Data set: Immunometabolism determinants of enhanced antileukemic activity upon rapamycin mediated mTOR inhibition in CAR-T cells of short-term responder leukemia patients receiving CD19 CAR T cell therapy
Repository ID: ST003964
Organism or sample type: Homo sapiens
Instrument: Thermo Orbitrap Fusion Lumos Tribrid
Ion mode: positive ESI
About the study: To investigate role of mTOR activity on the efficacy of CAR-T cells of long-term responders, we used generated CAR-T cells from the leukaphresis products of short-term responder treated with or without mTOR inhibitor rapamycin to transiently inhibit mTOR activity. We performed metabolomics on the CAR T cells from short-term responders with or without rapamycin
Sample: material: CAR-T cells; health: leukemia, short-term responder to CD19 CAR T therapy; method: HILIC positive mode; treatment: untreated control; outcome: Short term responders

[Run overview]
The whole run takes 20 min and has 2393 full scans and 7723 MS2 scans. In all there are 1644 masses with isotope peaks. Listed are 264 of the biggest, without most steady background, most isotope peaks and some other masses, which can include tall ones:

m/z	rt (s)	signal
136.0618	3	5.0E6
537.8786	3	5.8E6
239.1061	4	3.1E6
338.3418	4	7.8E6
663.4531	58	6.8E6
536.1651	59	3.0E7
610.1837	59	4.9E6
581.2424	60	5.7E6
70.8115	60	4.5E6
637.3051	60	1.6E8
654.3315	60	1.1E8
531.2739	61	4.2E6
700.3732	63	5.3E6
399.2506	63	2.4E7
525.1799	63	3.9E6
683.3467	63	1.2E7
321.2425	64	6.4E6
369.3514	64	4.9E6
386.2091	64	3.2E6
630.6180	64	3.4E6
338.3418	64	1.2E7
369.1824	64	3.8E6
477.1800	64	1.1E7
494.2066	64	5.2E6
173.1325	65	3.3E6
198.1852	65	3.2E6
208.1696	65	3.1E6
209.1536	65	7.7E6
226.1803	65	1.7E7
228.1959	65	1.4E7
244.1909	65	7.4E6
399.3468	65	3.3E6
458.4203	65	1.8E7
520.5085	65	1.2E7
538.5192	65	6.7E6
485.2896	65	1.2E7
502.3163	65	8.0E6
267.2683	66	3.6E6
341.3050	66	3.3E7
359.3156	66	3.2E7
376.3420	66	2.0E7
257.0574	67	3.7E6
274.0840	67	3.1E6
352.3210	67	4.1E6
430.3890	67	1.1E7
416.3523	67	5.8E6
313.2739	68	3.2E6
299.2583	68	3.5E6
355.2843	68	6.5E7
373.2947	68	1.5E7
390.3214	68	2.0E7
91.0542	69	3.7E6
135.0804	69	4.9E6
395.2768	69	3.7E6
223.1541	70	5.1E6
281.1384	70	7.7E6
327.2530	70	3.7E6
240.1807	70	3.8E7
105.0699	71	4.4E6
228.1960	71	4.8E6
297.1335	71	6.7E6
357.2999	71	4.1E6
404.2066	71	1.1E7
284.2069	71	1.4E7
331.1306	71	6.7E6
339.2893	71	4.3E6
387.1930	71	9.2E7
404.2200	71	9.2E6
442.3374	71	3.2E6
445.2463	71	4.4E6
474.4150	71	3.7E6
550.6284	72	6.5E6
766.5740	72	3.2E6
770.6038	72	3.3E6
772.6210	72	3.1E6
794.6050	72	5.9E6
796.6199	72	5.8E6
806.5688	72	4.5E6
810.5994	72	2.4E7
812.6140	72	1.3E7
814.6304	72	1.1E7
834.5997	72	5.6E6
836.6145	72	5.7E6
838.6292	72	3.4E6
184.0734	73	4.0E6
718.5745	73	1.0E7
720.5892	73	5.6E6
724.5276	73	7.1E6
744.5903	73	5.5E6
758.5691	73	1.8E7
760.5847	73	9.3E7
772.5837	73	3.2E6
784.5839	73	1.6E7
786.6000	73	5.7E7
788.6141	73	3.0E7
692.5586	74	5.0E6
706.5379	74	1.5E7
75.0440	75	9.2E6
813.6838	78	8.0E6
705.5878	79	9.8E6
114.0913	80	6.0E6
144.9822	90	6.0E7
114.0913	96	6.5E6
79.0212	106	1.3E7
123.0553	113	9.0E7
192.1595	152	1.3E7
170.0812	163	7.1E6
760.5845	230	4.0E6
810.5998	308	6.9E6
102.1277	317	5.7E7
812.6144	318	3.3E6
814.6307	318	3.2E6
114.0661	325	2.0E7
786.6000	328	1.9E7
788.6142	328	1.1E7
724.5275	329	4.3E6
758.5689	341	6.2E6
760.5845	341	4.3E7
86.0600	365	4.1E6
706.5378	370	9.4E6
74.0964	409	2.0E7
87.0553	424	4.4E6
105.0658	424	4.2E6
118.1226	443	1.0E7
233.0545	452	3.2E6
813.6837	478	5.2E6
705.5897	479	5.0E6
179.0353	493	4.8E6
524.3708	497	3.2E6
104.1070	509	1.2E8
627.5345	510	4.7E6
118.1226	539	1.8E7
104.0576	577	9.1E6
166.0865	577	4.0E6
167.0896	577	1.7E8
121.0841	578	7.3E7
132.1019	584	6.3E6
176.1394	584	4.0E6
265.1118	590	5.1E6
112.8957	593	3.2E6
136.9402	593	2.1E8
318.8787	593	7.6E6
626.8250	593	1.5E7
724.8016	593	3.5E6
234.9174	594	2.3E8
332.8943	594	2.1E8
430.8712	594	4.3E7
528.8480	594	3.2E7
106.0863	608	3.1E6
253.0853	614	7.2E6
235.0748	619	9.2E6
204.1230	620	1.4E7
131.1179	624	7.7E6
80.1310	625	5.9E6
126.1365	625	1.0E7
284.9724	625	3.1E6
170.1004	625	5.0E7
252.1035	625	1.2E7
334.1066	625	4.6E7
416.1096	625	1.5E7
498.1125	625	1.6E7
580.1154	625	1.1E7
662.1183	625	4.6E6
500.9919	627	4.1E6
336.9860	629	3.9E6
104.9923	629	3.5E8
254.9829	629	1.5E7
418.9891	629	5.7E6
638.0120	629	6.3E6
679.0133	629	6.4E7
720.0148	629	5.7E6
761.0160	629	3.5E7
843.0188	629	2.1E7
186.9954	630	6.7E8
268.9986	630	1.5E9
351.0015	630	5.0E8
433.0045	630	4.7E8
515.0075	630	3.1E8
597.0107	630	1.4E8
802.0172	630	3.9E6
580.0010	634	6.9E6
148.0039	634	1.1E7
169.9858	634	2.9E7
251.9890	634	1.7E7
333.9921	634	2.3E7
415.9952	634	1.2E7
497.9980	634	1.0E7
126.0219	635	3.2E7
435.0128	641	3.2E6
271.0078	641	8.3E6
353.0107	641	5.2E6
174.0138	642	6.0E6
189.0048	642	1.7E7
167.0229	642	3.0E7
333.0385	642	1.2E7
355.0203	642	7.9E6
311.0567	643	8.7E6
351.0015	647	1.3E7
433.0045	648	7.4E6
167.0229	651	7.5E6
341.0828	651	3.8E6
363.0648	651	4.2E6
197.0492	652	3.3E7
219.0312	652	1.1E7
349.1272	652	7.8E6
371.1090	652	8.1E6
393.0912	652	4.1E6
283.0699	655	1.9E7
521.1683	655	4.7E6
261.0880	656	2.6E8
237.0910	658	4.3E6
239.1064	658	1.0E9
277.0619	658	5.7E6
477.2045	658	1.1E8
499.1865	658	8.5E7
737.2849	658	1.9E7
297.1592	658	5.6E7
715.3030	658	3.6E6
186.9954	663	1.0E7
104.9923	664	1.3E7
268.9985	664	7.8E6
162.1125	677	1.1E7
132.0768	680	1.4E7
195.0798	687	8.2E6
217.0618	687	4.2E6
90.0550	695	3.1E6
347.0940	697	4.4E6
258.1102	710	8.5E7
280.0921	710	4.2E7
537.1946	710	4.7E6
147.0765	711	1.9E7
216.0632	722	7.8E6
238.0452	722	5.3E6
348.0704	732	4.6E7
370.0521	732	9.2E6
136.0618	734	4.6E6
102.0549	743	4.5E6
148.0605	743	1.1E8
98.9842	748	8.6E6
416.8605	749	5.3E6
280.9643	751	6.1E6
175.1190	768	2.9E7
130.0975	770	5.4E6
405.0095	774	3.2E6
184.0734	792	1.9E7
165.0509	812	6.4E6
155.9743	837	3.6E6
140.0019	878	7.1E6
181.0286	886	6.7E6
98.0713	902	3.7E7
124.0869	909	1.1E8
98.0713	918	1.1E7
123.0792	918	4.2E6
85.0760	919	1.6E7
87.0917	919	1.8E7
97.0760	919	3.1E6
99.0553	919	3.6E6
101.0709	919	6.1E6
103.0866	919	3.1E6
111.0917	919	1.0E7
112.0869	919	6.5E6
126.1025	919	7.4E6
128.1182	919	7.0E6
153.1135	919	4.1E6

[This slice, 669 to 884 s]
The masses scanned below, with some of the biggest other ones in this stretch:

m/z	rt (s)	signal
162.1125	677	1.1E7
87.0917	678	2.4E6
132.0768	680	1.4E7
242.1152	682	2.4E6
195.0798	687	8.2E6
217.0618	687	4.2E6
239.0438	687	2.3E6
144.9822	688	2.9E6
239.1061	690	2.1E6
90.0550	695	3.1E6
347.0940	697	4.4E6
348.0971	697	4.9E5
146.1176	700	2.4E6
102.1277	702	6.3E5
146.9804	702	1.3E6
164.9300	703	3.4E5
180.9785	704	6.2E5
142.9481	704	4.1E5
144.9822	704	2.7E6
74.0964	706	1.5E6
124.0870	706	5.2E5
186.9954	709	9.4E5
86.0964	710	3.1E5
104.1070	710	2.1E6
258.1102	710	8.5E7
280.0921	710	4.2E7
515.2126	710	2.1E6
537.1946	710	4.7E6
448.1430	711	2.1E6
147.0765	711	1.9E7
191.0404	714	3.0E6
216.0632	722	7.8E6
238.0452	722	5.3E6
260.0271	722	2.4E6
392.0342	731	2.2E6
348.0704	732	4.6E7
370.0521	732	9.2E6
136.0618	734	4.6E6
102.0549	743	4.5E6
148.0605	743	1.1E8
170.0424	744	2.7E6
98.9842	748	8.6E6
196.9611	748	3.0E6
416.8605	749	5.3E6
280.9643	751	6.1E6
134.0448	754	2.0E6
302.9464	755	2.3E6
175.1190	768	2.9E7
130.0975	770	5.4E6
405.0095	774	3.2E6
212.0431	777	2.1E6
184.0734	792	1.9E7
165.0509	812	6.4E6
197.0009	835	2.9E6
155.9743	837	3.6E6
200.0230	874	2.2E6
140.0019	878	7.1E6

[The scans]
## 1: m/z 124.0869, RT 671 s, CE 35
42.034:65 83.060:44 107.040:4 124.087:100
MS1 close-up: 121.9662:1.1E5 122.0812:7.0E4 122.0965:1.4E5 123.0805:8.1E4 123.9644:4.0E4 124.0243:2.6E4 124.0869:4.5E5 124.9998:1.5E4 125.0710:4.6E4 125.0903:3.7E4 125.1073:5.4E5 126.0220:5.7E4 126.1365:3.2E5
Fragment formulas: 83.060 C4H7N2+, 42.034 C2H4N+. The ion is C6H10N3+. Estimated probability 0.98.

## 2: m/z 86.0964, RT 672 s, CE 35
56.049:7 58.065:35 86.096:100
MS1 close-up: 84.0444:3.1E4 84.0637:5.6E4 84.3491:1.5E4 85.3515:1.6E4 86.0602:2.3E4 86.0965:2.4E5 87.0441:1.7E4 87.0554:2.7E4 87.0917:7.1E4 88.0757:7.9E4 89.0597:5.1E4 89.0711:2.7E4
Assigned ions: 58.065 C3H8N+, 56.049 C3H6N+. The ion is C5H12N+. Estimated probability 0.99.
Possible structures for C5H11N [M+H]+ (probability):
- Piperidine, C1CCNCC1: 6%
- 1-ethyl-2-methylaziridine, CCN1CC1C: 4%
- 1-propylaziridine, CCCN1CC1: 3%
- 1-ethylazetidine, CCN1CCC1: 3%
- not listed: 84%

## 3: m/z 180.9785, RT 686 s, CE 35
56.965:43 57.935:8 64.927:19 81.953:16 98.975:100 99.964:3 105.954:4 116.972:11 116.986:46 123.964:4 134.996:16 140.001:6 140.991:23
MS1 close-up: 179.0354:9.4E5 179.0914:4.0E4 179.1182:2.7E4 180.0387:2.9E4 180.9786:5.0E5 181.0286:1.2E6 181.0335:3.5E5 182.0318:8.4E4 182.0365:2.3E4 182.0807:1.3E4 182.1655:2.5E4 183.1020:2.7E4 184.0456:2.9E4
Reads as inorganic or metal-containing ion. Estimated probability 0.80. The spectrum may be mixed.

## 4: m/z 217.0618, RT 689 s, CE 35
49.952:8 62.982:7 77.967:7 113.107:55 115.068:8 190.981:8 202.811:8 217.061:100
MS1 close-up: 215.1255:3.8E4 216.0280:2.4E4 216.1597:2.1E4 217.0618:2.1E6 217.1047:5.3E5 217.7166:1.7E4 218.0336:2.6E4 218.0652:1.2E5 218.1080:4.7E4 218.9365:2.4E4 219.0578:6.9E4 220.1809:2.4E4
Likely 2-piperazin-1-ylethanesulfonic acid, O=S(=O)(O)CCN1CCNCC1 (C6H14N2O3S, [M+Na]+). Estimated probability 0.72. Likely class: Diazinanes. Another ion of the same compound would help confirm this.

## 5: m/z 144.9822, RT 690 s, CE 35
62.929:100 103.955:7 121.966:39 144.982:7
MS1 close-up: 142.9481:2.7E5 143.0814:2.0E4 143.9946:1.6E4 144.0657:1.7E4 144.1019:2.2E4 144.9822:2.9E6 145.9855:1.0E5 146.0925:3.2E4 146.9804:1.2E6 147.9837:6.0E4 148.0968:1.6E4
Reads as inorganic or metal-containing ion. Estimated probability 0.80.

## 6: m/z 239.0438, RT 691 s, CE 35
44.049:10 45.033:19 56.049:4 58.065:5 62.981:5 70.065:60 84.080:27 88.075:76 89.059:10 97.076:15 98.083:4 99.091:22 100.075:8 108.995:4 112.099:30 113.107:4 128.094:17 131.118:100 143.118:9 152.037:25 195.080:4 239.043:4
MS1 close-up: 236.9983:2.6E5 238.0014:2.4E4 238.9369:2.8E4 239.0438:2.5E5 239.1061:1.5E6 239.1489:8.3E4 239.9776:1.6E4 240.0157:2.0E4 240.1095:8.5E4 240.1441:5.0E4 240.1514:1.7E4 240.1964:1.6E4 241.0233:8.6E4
Elutes with scan 4, and the two masses fit one molecule, C6H14N2O3S, as [M+Na]+ there and [M+2Na-H]+ here. Going by this scan only: By mass alone: 99.091 C5H11N2+, 88.075 C4H10NO+, 84.080 C5H10N+, 70.065 C4H8N+, 45.033 C2H5O+. Commonly read as 84.080 (lysine or pipecolate immonium), 70.065 (proline immonium), though other structures fit. Formula: undetermined. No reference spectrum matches. The spectrum may be mixed.

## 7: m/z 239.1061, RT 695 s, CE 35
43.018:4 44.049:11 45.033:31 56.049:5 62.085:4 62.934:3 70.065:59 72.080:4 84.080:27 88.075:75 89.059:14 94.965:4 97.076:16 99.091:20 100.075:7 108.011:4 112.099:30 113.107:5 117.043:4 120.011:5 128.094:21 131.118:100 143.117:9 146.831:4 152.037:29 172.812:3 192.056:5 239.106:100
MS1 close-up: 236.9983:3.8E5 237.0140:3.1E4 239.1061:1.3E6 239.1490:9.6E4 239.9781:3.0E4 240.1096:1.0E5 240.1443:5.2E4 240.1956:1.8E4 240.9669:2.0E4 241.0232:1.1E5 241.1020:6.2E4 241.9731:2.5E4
Peaks explained: 131.118 C6H15N2O+, 88.075 C4H10NO+, 70.065 C4H8N+. Level 2: 4-(2-Hydroxyethyl)-1-piperazineethanesulfonic acid | C8H18N2O4S | [M+H]+ | O=S(=O)([O-])CCN1CC[NH+](CCO)CC1. Belongs to Organoheterocyclic compounds / Diazinanes.

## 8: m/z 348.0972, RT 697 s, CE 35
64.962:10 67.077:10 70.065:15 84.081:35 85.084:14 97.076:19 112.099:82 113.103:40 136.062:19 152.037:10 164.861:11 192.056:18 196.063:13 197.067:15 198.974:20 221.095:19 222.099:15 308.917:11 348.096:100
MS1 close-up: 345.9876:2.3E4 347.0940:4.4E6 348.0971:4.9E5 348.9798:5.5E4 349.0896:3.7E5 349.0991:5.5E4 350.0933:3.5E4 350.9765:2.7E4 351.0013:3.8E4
Likely formula C10H22N2O7S2 ([M+H]+, ion C10H23N2O7S2+). The selected precursor is its M+1 isotope peak. Estimated probability 0.91.

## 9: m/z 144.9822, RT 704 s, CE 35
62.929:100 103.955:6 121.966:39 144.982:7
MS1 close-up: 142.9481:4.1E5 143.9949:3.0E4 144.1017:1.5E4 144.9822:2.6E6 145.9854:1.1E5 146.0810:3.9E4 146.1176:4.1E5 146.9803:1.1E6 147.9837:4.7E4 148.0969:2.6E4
Reads as inorganic or metal-containing ion. Estimated probability 0.80.

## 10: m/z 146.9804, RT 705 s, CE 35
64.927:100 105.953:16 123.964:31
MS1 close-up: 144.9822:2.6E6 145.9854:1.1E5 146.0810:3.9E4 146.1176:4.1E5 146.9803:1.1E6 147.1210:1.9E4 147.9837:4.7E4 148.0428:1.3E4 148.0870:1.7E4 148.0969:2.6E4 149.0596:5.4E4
Reads as inorganic or metal-containing ion. Estimated probability 0.80.

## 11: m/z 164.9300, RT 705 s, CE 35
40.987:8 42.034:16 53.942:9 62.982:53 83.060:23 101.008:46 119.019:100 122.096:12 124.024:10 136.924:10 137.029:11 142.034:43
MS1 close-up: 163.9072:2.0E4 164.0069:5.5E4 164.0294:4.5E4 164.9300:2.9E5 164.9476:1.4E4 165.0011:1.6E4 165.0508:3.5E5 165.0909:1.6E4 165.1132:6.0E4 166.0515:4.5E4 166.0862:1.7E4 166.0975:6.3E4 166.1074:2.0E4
Formula: undetermined. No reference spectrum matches. The spectrum may be mixed.

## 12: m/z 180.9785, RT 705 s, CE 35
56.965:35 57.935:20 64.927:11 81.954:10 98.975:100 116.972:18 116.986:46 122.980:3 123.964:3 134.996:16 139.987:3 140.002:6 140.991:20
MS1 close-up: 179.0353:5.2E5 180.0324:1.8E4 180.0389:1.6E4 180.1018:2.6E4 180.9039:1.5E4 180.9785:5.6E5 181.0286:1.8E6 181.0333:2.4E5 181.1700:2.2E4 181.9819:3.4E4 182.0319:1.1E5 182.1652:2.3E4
Reads as inorganic or metal-containing ion. Estimated probability 0.80. The spectrum may be mixed.

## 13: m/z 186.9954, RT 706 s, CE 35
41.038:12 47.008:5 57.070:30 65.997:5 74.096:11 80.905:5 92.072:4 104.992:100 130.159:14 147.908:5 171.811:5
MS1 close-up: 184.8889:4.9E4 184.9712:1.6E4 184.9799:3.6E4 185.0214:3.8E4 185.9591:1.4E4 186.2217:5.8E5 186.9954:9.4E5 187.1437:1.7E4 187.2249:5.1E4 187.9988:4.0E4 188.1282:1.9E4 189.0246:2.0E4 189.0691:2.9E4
Formula: undetermined. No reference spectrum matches.

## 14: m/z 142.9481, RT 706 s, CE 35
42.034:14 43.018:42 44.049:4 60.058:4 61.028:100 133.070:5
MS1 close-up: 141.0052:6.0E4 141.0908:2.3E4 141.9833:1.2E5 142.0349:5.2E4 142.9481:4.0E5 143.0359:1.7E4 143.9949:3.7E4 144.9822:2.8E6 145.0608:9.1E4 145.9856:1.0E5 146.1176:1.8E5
Formula: undetermined. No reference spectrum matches.

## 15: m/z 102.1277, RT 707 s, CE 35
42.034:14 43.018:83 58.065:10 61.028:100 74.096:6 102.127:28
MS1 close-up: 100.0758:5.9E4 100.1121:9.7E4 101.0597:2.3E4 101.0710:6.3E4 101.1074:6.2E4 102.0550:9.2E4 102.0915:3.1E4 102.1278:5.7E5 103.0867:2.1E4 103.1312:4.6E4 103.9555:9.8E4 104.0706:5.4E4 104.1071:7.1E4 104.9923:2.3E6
The ion is C6H16N+. Some main peaks are unassigned, so the spectrum may be mixed.

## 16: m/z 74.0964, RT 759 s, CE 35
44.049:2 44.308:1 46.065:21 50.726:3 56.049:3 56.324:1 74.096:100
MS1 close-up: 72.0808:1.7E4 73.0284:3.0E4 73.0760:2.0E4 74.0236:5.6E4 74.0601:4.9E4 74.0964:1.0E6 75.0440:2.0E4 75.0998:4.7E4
Neutral losses: C2H4 to 46.065. Assigned product ions: 46.065 C2H8N+, 44.049 C2H6N+. The ion is C4H12N+. Estimated probability 1.00. Likely class: Organonitrogen compounds. Possibly formed in the source.

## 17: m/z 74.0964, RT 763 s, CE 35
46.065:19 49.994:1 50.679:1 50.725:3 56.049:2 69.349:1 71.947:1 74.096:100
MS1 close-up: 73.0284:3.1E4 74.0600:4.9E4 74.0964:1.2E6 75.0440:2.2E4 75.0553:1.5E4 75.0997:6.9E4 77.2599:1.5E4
Neutral losses: C2H4 to 46.065. The ion is C4H12N+. Estimated probability 1.00. Likely class: Organonitrogen compounds. Possibly formed in the source.

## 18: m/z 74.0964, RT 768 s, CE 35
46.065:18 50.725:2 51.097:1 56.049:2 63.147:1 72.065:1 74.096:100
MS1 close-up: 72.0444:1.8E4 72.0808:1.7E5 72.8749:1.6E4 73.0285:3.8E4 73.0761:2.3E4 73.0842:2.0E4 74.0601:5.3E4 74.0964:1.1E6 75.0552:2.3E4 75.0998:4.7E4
Neutral losses: C2H4 to 46.065. The ion is C4H12N+. Estimated probability 1.00. Likely class: Organonitrogen compounds. Possibly formed in the source.

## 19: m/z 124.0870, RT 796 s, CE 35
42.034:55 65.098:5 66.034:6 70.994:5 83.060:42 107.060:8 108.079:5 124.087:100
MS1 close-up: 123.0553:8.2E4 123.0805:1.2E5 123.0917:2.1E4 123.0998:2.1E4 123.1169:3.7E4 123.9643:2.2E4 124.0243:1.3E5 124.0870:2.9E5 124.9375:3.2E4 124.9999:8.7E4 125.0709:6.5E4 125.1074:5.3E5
Peaks explained: 107.060 C6H7N2+, 83.060 C4H7N2+, 42.034 C2H4N+. The ion is C6H10N3+. Estimated probability 1.00.

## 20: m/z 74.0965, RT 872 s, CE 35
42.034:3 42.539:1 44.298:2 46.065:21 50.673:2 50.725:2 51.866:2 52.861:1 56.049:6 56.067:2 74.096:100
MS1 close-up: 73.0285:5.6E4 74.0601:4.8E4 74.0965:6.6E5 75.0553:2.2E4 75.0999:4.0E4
Neutral losses: C2H4 to 46.065. The ion is C4H12N+. Estimated probability 1.00. Likely class: Organonitrogen compounds. Possibly formed in the source.

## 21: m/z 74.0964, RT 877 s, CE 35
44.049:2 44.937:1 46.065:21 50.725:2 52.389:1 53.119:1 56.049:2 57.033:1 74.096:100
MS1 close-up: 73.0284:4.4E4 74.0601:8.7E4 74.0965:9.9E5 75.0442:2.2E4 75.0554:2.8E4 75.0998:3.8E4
Neutral losses: C2H4 to 46.065. Peaks explained: 46.065 C2H8N+, 44.049 C2H6N+. The ion is C4H12N+. Estimated probability 1.00. Likely class: Organonitrogen compounds. Possibly formed in the source.

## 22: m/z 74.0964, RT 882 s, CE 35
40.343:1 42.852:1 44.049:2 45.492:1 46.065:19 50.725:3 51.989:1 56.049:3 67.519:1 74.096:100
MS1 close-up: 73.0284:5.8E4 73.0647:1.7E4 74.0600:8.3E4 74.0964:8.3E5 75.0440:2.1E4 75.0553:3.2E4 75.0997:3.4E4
Neutral losses: C2H4 to 46.065. The ion is C4H12N+. Estimated probability 1.00. Likely class: Organonitrogen compounds. Possibly formed in the source.

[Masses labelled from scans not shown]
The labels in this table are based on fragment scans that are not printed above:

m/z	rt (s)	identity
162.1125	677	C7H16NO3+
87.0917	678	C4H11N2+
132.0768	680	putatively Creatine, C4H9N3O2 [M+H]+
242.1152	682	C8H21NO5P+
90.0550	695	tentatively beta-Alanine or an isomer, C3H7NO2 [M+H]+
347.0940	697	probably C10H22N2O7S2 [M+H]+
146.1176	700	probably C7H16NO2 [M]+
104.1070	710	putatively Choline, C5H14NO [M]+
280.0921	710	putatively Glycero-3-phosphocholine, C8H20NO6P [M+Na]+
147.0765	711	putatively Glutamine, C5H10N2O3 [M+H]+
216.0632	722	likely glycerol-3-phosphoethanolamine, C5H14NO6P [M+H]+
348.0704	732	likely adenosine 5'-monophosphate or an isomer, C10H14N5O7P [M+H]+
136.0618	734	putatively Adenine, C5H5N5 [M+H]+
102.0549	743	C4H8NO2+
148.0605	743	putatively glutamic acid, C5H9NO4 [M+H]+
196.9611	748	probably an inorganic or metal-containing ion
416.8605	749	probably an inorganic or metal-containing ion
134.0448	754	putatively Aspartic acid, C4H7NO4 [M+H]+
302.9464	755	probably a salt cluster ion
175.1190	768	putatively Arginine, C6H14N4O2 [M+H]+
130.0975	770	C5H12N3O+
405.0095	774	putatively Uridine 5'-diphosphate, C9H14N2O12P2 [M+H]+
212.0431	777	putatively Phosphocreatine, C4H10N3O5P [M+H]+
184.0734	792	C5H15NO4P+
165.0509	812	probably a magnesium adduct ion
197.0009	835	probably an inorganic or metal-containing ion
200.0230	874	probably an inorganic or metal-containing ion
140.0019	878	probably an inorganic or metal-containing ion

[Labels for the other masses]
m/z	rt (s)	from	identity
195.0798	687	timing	probably [M+H]+ of the molecule that gives 217.0618 (likely 2-piperazin-1-ylethanesulfonic acid), usually a lab contaminant
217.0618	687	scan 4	likely 2-piperazin-1-ylethanesulfonic acid, C6H14N2O3S [M+Na]+, usually a lab contaminant
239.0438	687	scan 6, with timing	probably [M+2Na-H]+ of the molecule that gives 217.0618 (likely 2-piperazin-1-ylethanesulfonic acid), usually a lab contaminant
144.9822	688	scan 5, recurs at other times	probably an inorganic or metal-containing ion (perhaps background, or a peak's tail)
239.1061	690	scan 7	putatively 4-(2-Hydroxyethyl)-1-piperazineethanesulfonic acid, C8H18N2O4S [M+H]+, usually a lab contaminant
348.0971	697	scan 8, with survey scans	probably an isotope peak of 347.0940
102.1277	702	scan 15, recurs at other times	probably C6H16N+ (the spectrum may be mixed) (perhaps background, or a peak's tail)
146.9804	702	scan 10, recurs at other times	probably an inorganic or metal-containing ion (perhaps background, or a peak's tail)
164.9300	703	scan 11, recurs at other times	unassigned (perhaps background, or a peak's tail)
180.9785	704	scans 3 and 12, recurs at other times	probably an inorganic or metal-containing ion (perhaps background, or a peak's tail)
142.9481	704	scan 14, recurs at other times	unassigned (perhaps background, or a peak's tail)
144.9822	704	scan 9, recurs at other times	probably an inorganic or metal-containing ion (perhaps background, or a peak's tail)
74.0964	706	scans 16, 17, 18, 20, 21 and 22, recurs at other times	C4H12N+ (perhaps background, or a peak's tail)
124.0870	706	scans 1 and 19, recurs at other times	C6H10N3+ (perhaps background, or a peak's tail)
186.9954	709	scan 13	unassigned
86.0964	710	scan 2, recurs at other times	C5H12N+ (perhaps background, or a peak's tail)
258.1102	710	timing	probably [M+H]+ of the molecule that gives 280.0921 (putatively Glycero-3-phosphocholine)
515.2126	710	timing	probably [2M+H]+ of the molecule that gives 280.0921 (putatively Glycero-3-phosphocholine)
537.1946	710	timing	probably [2M+Na]+ of the molecule that gives 280.0921 (putatively Glycero-3-phosphocholine)
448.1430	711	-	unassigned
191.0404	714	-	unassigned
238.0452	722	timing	probably [M+Na]+ of the molecule that gives 216.0632 (likely glycerol-3-phosphoethanolamine)
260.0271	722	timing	probably [M+2Na-H]+ of the molecule that gives 216.0632 (likely glycerol-3-phosphoethanolamine)
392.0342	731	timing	probably [M+2Na-H]+ of the molecule that gives 348.0704 (likely adenosine 5'-monophosphate or an isomer)
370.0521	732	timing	probably [M+Na]+ of the molecule that gives 348.0704 (likely adenosine 5'-monophosphate or an isomer)
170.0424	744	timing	probably [M+Na]+ of the molecule that gives 148.0605 (putatively glutamic acid)
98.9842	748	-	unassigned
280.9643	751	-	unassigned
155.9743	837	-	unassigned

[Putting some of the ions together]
- At 687 s, 3 masses probably come from one molecule, likely 2-piperazin-1-ylethanesulfonic acid (C6H14N2O3S), usually a lab contaminant: 217.0618 [M+Na]+, 195.0798 [M+H]+ and 239.0438 [M+2Na-H]+.
- At 710 s, 4 masses probably come from one molecule, putatively Glycero-3-phosphocholine (C8H20NO6P): 280.0921 [M+Na]+, 258.1102 [M+H]+, 515.2126 [2M+H]+ and 537.1946 [2M+Na]+.
- At 722 s, 3 masses probably come from one molecule, likely glycerol-3-phosphoethanolamine (C5H14NO6P): 216.0632 [M+H]+, 238.0452 [M+Na]+ and 260.0271 [M+2Na-H]+.
- At 732 s, 3 masses probably come from one molecule, likely adenosine 5'-monophosphate or an isomer (C10H14N5O7P): 348.0704 [M+H]+, 370.0521 [M+Na]+ and 392.0342 [M+2Na-H]+.
- At 743 s, 2 masses probably come from one molecule, putatively glutamic acid (C5H9NO4): 148.0605 [M+H]+ and 170.0424 [M+Na]+.